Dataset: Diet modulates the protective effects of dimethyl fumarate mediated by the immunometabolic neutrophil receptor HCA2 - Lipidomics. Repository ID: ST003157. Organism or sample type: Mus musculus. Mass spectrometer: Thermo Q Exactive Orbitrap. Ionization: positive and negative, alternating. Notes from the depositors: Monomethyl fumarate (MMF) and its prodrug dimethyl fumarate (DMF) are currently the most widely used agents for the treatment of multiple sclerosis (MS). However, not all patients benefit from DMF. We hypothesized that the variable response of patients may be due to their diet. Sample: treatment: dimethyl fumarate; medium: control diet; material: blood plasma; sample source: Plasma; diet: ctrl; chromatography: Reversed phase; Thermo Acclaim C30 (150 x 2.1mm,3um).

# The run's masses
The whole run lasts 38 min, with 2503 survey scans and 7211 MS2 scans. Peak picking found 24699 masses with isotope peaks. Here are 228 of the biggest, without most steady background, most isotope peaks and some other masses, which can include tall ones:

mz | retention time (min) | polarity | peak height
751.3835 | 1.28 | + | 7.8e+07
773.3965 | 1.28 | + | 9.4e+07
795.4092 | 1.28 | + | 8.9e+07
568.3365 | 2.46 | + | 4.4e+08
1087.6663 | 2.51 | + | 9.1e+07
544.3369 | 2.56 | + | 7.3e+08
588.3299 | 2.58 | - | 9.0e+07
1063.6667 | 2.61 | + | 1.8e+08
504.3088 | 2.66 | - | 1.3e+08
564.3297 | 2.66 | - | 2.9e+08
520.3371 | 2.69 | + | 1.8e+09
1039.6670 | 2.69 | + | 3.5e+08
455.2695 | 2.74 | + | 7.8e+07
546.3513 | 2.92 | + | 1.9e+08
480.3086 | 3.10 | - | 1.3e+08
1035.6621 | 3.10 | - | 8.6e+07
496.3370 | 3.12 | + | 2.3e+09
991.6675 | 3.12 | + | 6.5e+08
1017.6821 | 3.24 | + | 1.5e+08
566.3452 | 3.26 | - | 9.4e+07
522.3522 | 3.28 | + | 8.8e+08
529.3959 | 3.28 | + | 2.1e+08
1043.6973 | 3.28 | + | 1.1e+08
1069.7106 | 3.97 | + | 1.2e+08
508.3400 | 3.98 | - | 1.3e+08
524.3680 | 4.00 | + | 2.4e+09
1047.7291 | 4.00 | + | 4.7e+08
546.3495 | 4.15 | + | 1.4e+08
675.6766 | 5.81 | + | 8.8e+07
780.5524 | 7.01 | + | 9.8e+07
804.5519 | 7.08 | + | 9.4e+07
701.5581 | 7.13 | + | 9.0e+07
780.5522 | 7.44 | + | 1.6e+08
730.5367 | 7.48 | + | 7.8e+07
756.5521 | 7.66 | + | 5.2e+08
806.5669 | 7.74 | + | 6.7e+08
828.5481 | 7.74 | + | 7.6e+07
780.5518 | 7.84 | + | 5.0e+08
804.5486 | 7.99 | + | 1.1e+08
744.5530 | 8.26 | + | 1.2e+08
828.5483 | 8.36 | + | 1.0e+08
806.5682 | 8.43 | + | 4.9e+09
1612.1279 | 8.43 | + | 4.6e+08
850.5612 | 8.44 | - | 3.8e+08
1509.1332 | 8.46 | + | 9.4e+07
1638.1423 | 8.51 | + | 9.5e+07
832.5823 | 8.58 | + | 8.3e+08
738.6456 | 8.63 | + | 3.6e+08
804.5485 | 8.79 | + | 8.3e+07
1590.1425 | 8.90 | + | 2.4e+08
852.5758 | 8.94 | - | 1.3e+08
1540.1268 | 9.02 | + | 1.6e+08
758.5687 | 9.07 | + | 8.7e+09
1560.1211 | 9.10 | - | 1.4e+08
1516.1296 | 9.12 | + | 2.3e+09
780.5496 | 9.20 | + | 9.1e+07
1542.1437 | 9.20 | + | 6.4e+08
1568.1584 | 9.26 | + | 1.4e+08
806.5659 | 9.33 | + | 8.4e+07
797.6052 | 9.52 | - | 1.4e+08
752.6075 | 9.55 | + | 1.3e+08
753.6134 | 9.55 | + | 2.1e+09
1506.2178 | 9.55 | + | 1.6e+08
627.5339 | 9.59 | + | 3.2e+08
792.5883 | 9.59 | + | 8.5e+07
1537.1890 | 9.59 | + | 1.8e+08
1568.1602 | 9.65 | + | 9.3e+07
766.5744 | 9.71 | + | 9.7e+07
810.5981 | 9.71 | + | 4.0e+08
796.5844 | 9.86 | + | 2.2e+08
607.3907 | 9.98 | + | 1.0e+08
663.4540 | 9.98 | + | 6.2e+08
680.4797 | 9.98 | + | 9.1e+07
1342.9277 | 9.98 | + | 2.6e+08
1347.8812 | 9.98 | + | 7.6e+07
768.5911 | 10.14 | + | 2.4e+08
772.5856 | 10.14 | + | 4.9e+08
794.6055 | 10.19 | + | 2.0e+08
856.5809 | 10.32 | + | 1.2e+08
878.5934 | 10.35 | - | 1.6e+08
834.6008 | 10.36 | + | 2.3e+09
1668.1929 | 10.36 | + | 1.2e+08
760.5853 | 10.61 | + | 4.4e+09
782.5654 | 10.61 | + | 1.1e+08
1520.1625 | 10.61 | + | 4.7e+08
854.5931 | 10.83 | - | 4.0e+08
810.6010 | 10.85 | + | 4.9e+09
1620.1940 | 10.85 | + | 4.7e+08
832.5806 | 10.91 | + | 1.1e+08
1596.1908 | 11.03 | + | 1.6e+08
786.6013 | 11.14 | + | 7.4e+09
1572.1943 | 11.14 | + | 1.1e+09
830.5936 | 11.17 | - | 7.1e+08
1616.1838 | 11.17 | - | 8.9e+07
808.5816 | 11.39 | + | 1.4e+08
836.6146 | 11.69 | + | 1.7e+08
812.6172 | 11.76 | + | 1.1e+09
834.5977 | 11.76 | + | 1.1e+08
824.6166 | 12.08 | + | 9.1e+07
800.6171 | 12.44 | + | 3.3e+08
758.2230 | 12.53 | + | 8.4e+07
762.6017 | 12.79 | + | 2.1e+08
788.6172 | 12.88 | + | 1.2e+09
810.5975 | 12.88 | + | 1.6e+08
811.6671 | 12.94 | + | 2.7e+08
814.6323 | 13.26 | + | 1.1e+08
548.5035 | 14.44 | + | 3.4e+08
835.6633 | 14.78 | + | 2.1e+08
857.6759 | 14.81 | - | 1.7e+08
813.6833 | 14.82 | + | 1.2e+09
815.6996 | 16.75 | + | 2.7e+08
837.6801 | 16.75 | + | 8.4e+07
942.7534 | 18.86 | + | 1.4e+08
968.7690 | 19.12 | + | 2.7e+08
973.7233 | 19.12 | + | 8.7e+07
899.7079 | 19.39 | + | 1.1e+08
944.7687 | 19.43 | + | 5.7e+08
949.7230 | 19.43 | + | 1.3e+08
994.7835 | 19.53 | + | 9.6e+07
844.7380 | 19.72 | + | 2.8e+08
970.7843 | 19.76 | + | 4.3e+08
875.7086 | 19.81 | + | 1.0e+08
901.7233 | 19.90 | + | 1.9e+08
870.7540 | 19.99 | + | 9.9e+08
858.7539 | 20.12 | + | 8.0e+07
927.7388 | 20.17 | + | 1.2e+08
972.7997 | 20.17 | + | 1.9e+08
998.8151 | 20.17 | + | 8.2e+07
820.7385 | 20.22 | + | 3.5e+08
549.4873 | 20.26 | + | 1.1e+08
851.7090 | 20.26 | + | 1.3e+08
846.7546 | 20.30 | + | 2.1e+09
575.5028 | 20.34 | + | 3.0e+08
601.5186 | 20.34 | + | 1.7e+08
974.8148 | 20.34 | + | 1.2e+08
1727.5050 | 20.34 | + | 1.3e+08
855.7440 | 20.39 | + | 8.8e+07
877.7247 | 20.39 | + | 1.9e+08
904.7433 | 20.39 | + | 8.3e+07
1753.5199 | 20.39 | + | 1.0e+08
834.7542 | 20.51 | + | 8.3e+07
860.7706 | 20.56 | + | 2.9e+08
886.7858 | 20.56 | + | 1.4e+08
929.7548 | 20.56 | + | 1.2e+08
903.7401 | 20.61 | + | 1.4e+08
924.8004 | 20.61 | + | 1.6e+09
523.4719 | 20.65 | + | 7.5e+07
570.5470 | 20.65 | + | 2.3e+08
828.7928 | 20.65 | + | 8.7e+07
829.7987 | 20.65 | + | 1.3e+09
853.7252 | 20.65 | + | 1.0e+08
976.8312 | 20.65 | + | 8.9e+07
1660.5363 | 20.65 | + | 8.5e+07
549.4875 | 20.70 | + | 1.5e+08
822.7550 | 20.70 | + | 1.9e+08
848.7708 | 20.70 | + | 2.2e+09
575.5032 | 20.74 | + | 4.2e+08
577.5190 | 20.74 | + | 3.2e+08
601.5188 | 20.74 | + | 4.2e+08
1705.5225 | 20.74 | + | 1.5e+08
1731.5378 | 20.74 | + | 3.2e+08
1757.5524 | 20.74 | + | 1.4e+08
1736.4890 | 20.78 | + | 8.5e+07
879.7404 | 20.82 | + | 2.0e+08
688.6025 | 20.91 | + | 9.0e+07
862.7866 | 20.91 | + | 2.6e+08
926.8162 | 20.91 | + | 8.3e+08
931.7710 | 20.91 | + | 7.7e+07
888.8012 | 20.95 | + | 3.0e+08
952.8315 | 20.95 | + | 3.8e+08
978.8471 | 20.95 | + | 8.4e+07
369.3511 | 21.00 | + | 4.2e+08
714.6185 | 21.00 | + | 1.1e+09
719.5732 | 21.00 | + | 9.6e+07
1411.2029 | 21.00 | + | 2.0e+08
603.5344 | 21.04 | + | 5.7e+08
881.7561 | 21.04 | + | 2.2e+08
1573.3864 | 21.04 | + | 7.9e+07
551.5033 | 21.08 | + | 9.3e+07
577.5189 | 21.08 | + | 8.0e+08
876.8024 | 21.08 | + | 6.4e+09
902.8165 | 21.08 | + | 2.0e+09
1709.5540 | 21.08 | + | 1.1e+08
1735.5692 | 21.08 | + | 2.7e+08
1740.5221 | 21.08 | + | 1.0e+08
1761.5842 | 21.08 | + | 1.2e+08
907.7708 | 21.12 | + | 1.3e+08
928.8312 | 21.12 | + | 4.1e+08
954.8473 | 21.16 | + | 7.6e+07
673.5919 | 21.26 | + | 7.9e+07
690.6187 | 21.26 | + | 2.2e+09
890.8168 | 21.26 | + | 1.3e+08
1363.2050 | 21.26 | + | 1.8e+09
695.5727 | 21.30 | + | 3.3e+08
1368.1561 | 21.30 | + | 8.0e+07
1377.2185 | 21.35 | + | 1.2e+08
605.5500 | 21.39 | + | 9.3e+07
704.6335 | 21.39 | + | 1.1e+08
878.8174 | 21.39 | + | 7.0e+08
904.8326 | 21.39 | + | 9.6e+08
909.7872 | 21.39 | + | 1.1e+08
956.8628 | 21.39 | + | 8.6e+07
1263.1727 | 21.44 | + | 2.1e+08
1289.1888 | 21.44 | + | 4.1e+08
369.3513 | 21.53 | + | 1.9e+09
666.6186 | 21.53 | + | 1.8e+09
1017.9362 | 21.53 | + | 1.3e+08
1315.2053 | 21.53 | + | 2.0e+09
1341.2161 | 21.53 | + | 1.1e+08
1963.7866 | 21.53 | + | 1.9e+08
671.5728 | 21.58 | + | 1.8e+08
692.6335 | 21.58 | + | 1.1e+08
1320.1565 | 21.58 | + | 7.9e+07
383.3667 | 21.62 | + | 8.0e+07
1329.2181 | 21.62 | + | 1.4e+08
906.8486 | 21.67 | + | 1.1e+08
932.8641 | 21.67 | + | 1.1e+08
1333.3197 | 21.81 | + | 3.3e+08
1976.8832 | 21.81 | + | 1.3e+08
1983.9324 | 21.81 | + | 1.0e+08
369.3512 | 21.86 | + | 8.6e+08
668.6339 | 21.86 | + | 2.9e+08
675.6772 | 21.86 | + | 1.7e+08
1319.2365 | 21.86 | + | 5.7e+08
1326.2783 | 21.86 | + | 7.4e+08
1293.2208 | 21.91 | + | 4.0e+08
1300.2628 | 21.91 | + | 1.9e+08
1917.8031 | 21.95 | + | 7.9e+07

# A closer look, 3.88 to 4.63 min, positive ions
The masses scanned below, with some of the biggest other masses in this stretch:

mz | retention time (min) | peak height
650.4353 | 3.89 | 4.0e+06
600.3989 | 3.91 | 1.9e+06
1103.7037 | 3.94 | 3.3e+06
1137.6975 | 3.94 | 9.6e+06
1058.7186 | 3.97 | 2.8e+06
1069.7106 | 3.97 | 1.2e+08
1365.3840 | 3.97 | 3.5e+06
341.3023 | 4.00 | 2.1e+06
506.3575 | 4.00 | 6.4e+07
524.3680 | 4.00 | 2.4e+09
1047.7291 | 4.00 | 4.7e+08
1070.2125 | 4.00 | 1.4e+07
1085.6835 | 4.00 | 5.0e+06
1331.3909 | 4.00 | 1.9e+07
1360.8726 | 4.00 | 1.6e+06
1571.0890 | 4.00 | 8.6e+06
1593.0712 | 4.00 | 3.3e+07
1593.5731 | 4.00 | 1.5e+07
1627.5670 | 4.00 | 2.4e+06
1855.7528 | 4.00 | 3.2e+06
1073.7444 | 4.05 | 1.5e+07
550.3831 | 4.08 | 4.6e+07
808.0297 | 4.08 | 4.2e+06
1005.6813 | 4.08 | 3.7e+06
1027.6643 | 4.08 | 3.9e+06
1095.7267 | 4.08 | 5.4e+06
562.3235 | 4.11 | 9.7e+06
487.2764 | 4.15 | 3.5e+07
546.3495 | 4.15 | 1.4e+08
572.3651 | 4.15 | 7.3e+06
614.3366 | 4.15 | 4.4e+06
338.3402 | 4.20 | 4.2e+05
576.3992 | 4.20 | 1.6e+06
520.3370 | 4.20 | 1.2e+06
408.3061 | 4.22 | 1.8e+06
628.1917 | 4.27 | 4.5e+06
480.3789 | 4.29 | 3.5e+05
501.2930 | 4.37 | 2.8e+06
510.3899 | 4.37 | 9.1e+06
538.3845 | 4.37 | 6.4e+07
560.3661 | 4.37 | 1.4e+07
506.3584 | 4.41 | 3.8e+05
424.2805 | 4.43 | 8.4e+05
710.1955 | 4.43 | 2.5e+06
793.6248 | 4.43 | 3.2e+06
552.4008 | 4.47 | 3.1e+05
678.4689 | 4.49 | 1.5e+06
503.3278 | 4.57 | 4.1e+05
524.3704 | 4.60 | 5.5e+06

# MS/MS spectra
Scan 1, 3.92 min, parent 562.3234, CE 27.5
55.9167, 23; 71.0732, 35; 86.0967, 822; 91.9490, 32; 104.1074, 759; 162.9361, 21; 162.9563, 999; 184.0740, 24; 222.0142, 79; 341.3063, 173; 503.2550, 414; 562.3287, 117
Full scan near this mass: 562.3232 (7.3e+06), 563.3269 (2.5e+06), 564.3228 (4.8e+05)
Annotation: Likely the lipid LPC 18:0 (C26H54NO7P, [M+K]+). (p = 0.76).
Assigned peaks: 86.0967 C5H12N+ | 104.1074 C5H14NO+ | 162.9563 C2H5KO4P+ | 341.3063 C21H41O3+ | 503.2550 C23H45KO7P+ (loss of C3H9N) | 562.3287 precursor

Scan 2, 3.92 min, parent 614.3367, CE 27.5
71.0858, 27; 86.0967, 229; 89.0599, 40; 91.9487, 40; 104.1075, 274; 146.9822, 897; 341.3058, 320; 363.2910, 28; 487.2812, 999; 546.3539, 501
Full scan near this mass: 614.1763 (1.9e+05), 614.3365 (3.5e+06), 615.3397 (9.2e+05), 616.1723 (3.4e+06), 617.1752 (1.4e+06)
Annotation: Low-mass fragments fit 104.1075 C5H14NO+, 86.0967 C5H12N+.

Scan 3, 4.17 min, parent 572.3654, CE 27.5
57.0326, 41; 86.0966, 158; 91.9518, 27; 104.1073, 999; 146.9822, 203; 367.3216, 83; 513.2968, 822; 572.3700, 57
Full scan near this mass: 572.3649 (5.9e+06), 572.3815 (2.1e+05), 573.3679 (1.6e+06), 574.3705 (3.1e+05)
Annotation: Ion C28H56NNaO7P+, likely [M+Na]+ of C28H56NO7P; structure open. (p = 0.98).
Assigned peaks: 57.0326 C3H5O+ | 86.0966 C5H12N+ | 104.1073 C5H14NO+ | 146.9822 C2H5NaO4P+ | 513.2968 C25H47NaO7P+ (loss of C3H9N) | 572.3700 precursor

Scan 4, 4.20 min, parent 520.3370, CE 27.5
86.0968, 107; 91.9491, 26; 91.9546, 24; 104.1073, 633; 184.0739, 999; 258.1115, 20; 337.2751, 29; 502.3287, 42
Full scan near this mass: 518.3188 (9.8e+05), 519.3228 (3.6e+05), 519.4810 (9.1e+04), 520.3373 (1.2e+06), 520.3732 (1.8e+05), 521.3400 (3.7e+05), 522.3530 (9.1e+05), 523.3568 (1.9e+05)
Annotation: [M+H]+ of LPC 18:2, C26H50NO7P (rule-based lipid annotation). Double-bond position and branching are not determined.
Assigned peaks: 86.0968 C5H12N+ | 104.1073 C5H14NO+ | 184.0739 C5H15NO4P+ | 502.3287 C26H49NO6P+ (loss of H2O)

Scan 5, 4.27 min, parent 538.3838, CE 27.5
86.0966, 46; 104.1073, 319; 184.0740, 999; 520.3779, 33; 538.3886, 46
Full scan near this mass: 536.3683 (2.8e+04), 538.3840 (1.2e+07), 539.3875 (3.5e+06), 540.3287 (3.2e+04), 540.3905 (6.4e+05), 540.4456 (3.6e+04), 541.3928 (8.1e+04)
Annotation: Lipid: LPC 19:0 (C27H56NO7P, [M+H]+).
Assigned peaks: 86.0966 C5H12N+ | 104.1073 C5H14NO+ | 184.0740 C5H15NO4P+ | 538.3886 precursor

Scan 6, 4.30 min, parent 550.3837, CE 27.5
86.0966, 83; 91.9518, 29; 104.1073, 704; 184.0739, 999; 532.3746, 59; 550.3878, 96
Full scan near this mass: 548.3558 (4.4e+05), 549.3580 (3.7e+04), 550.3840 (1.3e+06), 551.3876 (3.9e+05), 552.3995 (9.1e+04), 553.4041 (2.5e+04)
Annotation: [M+H]+ of LPC 20:1, C28H56NO7P (rule-based lipid annotation).
Assigned peaks: 86.0966 C5H12N+ | 104.1073 C5H14NO+ | 184.0739 C5H15NO4P+ | 532.3746 C28H55NO6P+ (loss of H2O) | 550.3878 precursor

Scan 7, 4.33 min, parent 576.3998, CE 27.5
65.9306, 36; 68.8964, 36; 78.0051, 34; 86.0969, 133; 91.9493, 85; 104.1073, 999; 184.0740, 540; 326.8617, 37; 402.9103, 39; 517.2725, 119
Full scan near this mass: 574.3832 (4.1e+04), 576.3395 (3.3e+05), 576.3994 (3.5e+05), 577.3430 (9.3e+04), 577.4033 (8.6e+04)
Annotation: LPC 22:2, C30H58NO7P, [M+H]+; lysophosphatidylcholine by its class-specific fragments.
Assigned peaks: 86.0969 C5H12N+ | 104.1073 C5H14NO+ | 184.0740 C5H15NO4P+

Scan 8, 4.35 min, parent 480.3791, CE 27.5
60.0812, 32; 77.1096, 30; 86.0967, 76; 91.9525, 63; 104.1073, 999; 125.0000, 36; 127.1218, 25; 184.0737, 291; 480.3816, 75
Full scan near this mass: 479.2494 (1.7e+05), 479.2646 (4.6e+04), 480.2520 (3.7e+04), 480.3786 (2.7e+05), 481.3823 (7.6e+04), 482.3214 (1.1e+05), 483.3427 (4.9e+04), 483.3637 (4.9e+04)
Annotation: Tentatively 2-hydroxyicosyl 2-(trimethylazaniumyl)ethyl phosphate, CCCCCCCCCCCCCCCCCCC(O)COP(=O)([O-])OCC[N+](C)(C)C or a related isomer (C25H54NO5P, [M+H]+). (p = 0.51).
Candidates, with the chance of each: 2-hydroxyicosyl 2-(trimethylazaniumyl)ethyl phosphate, CCCCCCCCCCCCCCCCCCC(O)COP(=O)([O-])OCC[N+](C)(C)C as [M+H]+, p=0.38 | CCCCCCCCCCCCCCCCOCC(CP(=O)(O)OCC[N+](C)(C)C)OC as [M+H]+, p=0.06 | CCCCCCCCCCCCCCCCCC(CO)COP(=O)(O)OCC[N+](C)(C)C as [M+H]+, p=0.05 | CC(C)CCCCCCCCCCCCCCC(CO)COP(=O)(O)OCC[N+](C)(C)C as [M+H]+, p=0.03 | CCCCCCCCCCCCCCCCCC(COP(=O)([O-])OCC[N+](C)(C)C)OC as [M+H]+ (in silico), p=0.03 | something else, p=0.45
Assigned peaks: 86.0967 C5H12N+ | 104.1073 C5H14NO+ | 184.0737 C5H15NO4P+ | 480.3816 precursor

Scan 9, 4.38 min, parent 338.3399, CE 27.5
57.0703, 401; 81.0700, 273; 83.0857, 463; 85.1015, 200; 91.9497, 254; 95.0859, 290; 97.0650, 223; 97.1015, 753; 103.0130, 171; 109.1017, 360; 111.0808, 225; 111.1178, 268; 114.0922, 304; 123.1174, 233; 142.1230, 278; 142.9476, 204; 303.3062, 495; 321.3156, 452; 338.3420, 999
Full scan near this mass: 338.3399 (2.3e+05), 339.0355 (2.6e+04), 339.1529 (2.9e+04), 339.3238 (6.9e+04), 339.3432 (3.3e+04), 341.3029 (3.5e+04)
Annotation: [M+H]+ of FA 22:1 amide, C22H43NO. (p = 0.92).
Assigned peaks: 57.0703 C4H9+ | 81.0700 C6H9+ | 83.0857 C6H11+ | 85.1015 C6H13+ | 95.0859 C7H11+ | 97.0650 C6H9O+ | 97.1015 C7H13+ | 109.1017 C8H13+ | 111.0808 C7H11O+ | 111.1178 C8H15+ | 114.0922 C6H12NO+ | 123.1174 C9H15+ | 142.1230 C8H16NO+ | 303.3062 C22H39+ (loss of H2O + NH3) | 321.3156 C22H41O+ (loss of NH3) | 338.3420 precursor

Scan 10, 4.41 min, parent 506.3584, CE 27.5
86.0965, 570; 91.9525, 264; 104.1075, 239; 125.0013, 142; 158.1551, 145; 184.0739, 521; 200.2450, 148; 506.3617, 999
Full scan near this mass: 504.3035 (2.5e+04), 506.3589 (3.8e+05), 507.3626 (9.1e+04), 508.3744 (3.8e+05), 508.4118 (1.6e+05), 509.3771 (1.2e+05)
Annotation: Ion formula C26H53NO6P+; adduct and structure open. (p = 1.00). Class: Glycerophospholipids.
Assigned peaks: 86.0965 C5H12N+ | 104.1075 C5H14NO+ | 125.0013 C2H6O4P+ | 158.1551 C9H20NO+ | 184.0739 C5H15NO4P+ | 506.3617 precursor

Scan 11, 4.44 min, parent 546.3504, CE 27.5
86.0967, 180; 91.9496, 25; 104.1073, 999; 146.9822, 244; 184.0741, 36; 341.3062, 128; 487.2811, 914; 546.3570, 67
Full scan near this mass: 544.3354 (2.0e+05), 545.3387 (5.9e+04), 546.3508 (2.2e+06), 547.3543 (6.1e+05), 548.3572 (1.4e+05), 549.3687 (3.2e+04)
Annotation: This mass peaks at the same time as that of scan 1, and the two masses fit one molecule, C26H54NO7P, as [M+K]+ there and [M+Na]+ here. So this ion is probably C26H54NNaO7P+.
Assigned peaks: 86.0967 C5H12N+ | 104.1073 C5H14NO+ | 146.9822 C2H5NaO4P+ | 341.3062 C21H41O3+ | 487.2811 C23H45NaO7P+ (loss of C3H9N) | 546.3570 precursor

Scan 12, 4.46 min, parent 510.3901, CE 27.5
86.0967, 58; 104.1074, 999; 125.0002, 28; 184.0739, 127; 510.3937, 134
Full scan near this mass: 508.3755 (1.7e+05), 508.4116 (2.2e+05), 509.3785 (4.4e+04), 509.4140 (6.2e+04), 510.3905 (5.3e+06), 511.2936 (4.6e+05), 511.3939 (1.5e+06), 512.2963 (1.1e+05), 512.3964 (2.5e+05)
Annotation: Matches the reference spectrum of LPC O-18:0: C26H56NO6P, ion [M+H]+.
Assigned peaks: 86.0967 C5H12N+ | 104.1074 C5H14NO+ | 125.0002 C2H6O4P+ | 184.0739 C5H15NO4P+ | 510.3937 precursor

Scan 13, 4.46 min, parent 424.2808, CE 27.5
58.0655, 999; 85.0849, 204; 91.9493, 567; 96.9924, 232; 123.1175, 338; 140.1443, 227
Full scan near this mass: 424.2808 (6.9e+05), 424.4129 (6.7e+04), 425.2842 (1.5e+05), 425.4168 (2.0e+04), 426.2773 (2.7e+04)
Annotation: Low-mass fragments fit 140.1443 C9H18N+, 123.1175 C9H15+, 58.0655 C3H8N+.

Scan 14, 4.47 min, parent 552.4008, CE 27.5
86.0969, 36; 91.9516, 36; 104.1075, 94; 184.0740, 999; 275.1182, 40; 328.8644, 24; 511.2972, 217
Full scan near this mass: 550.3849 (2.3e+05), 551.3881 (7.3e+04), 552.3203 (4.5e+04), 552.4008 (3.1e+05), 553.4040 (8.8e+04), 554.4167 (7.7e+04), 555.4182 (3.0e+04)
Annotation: lysophosphatidylcholine; LPC 20:0; C28H58NO7P; [M+H]+.
Assigned peaks: 104.1075 C5H14NO+ | 184.0740 C5H15NO4P+

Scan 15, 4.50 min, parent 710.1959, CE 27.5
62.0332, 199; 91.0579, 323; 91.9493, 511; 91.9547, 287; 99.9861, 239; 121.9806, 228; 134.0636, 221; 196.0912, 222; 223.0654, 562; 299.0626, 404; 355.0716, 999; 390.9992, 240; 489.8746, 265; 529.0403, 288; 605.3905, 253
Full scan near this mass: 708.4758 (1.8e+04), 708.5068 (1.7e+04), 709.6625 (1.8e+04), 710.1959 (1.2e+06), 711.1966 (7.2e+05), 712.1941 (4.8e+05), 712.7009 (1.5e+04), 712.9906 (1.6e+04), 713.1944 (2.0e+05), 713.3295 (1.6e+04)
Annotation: Likely siloxane background ion. A better scan would help confirm this. (p = 0.93)

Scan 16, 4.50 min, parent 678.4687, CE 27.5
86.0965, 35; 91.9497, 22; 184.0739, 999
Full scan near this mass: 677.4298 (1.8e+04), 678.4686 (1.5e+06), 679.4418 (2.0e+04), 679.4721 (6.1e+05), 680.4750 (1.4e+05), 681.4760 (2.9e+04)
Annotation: Ion formula C35H69NO9P+; adduct and structure open. (p = 0.97). Class: Glycerophospholipids.
Assigned peaks: 184.0739 C5H15NO4P+

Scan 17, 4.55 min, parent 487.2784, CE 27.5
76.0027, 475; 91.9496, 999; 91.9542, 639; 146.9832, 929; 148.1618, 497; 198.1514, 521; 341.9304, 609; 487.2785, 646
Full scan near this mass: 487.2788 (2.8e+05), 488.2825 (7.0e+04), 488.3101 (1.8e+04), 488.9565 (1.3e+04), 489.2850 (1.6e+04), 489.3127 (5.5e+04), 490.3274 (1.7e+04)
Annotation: Best ion formula, uncertain: C23H45NaO7P+. A better scan would help confirm this. Much of the strong signal is not assigned to this ion.

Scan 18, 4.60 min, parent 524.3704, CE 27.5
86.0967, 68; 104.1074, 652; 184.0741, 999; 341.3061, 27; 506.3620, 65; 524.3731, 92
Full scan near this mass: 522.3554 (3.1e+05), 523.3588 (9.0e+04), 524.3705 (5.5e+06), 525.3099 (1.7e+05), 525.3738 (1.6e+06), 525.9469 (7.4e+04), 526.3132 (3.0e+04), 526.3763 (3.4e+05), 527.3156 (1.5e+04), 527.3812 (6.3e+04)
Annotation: lysophosphatidylcholine; LPC 18:0; C26H54NO7P; [M+H]+.
Assigned peaks: 86.0967 C5H12N+ | 104.1074 C5H14NO+ | 184.0741 C5H15NO4P+ | 506.3620 C26H53NO6P+ (loss of H2O) | 524.3731 precursor

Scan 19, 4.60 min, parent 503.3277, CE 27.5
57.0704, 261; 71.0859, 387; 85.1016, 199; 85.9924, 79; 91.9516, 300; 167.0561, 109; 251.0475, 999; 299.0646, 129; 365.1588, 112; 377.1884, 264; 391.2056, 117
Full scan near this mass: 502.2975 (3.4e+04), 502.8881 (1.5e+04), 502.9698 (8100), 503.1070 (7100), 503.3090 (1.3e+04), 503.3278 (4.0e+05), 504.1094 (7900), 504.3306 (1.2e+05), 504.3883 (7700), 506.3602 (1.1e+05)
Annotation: Ion C30H48O4P+, likely [M+H]+ of C30H47O4P; structure open. (p = 0.74).
Candidates for C30H47O4P [M+H]+, with the chance of each: bis(4-nonylphenyl) hydrogen phosphate, CCCCCCCCCc1ccc(OP(=O)(O)Oc2ccc(CCCCCCCCC)cc2)cc1, p=0.23 | CC(C)CCCCCCc1ccc(OP(=O)(O)Oc2ccc(CCCCCCC(C)C)cc2)cc1 (in silico), p=0.05 | something else, p=0.72
Assigned peaks: 57.0704 C4H9+ | 71.0859 C5H11+ | 85.1016 C6H13+ | 251.0475 C12H12O4P+ | 377.1884 C21H30O4P+ | 391.2056 C22H32O4P+

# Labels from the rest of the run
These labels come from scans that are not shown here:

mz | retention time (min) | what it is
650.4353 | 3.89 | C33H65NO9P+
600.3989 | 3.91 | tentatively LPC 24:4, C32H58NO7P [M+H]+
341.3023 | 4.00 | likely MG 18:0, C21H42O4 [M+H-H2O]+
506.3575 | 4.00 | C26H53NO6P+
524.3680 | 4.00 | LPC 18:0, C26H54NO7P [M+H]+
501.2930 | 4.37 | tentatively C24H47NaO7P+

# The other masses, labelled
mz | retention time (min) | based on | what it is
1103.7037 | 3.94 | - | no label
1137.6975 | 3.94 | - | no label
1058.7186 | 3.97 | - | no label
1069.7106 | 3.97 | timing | probably [2M+Na]+ of the molecule that gives 524.3680 (LPC 18:0)
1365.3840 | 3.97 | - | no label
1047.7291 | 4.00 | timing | probably [2M+H]+ of the molecule that gives 524.3680 (LPC 18:0)
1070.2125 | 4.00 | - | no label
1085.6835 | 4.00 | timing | probably [2M+K]+ of the molecule that gives 524.3680 (LPC 18:0)
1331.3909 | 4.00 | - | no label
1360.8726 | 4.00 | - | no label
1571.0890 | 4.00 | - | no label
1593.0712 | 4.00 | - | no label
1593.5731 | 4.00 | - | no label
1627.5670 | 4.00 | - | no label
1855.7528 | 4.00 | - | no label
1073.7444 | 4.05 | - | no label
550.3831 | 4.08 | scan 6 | LPC 20:1, C28H56NO7P [M+H]+
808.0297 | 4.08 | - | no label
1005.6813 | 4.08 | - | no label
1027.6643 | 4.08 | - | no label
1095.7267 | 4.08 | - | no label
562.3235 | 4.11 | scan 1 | likely LPC 18:0, C26H54NO7P [M+K]+
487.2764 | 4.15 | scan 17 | tentatively C23H45NaO7P+ (the spectrum may be mixed)
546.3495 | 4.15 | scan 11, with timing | probably [M+Na]+ of the molecule that gives 562.3235 (likely LPC 18:0)
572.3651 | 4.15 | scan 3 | probably C28H56NO7P [M+Na]+
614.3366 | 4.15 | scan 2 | no label
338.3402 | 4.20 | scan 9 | FA 22:1 amide, C22H43NO [M+H]+, usually a lab contaminant
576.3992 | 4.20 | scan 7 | LPC 22:2, C30H58NO7P [M+H]+
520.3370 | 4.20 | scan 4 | LPC 18:2, C26H50NO7P [M+H]+
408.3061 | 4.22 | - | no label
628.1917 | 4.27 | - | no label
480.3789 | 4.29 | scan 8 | tentatively 2-hydroxyicosyl 2-(trimethylazaniumyl)ethyl phosphate or an isomer, C25H54NO5P [M+H]+
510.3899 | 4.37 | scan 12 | putatively LPC O-18:0, C26H56NO6P [M+H]+
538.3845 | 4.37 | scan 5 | LPC 19:0, C27H56NO7P [M+H]+
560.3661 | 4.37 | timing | probably [M+Na]+ of the molecule that gives 538.3845 (LPC 19:0)
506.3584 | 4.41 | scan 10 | C26H53NO6P+
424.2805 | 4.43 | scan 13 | no label
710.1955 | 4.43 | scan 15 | probably a siloxane background ion
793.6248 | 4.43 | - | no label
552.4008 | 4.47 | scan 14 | LPC 20:0, C28H58NO7P [M+H]+
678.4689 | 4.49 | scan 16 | C35H69NO9P+
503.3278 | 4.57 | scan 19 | probably C30H47O4P [M+H]+
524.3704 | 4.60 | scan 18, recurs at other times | LPC 18:0, C26H54NO7P [M+H]+ (perhaps background, or a peak's tail)

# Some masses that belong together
- At 4.00 min, 4 masses probably come from one molecule, LPC 18:0 (C26H54NO7P): 524.3680 [M+H]+, 1047.7291 [2M+H]+, 1069.7106 [2M+Na]+ and 1085.6835 [2M+K]+.
- At 4.11 min, 2 masses probably come from one molecule, likely LPC 18:0 (C26H54NO7P): 562.3235 [M+K]+ and 546.3495 [M+Na]+.
- At 4.37 min, 2 masses probably come from one molecule, LPC 19:0 (C27H56NO7P): 538.3845 [M+H]+ and 560.3661 [M+Na]+.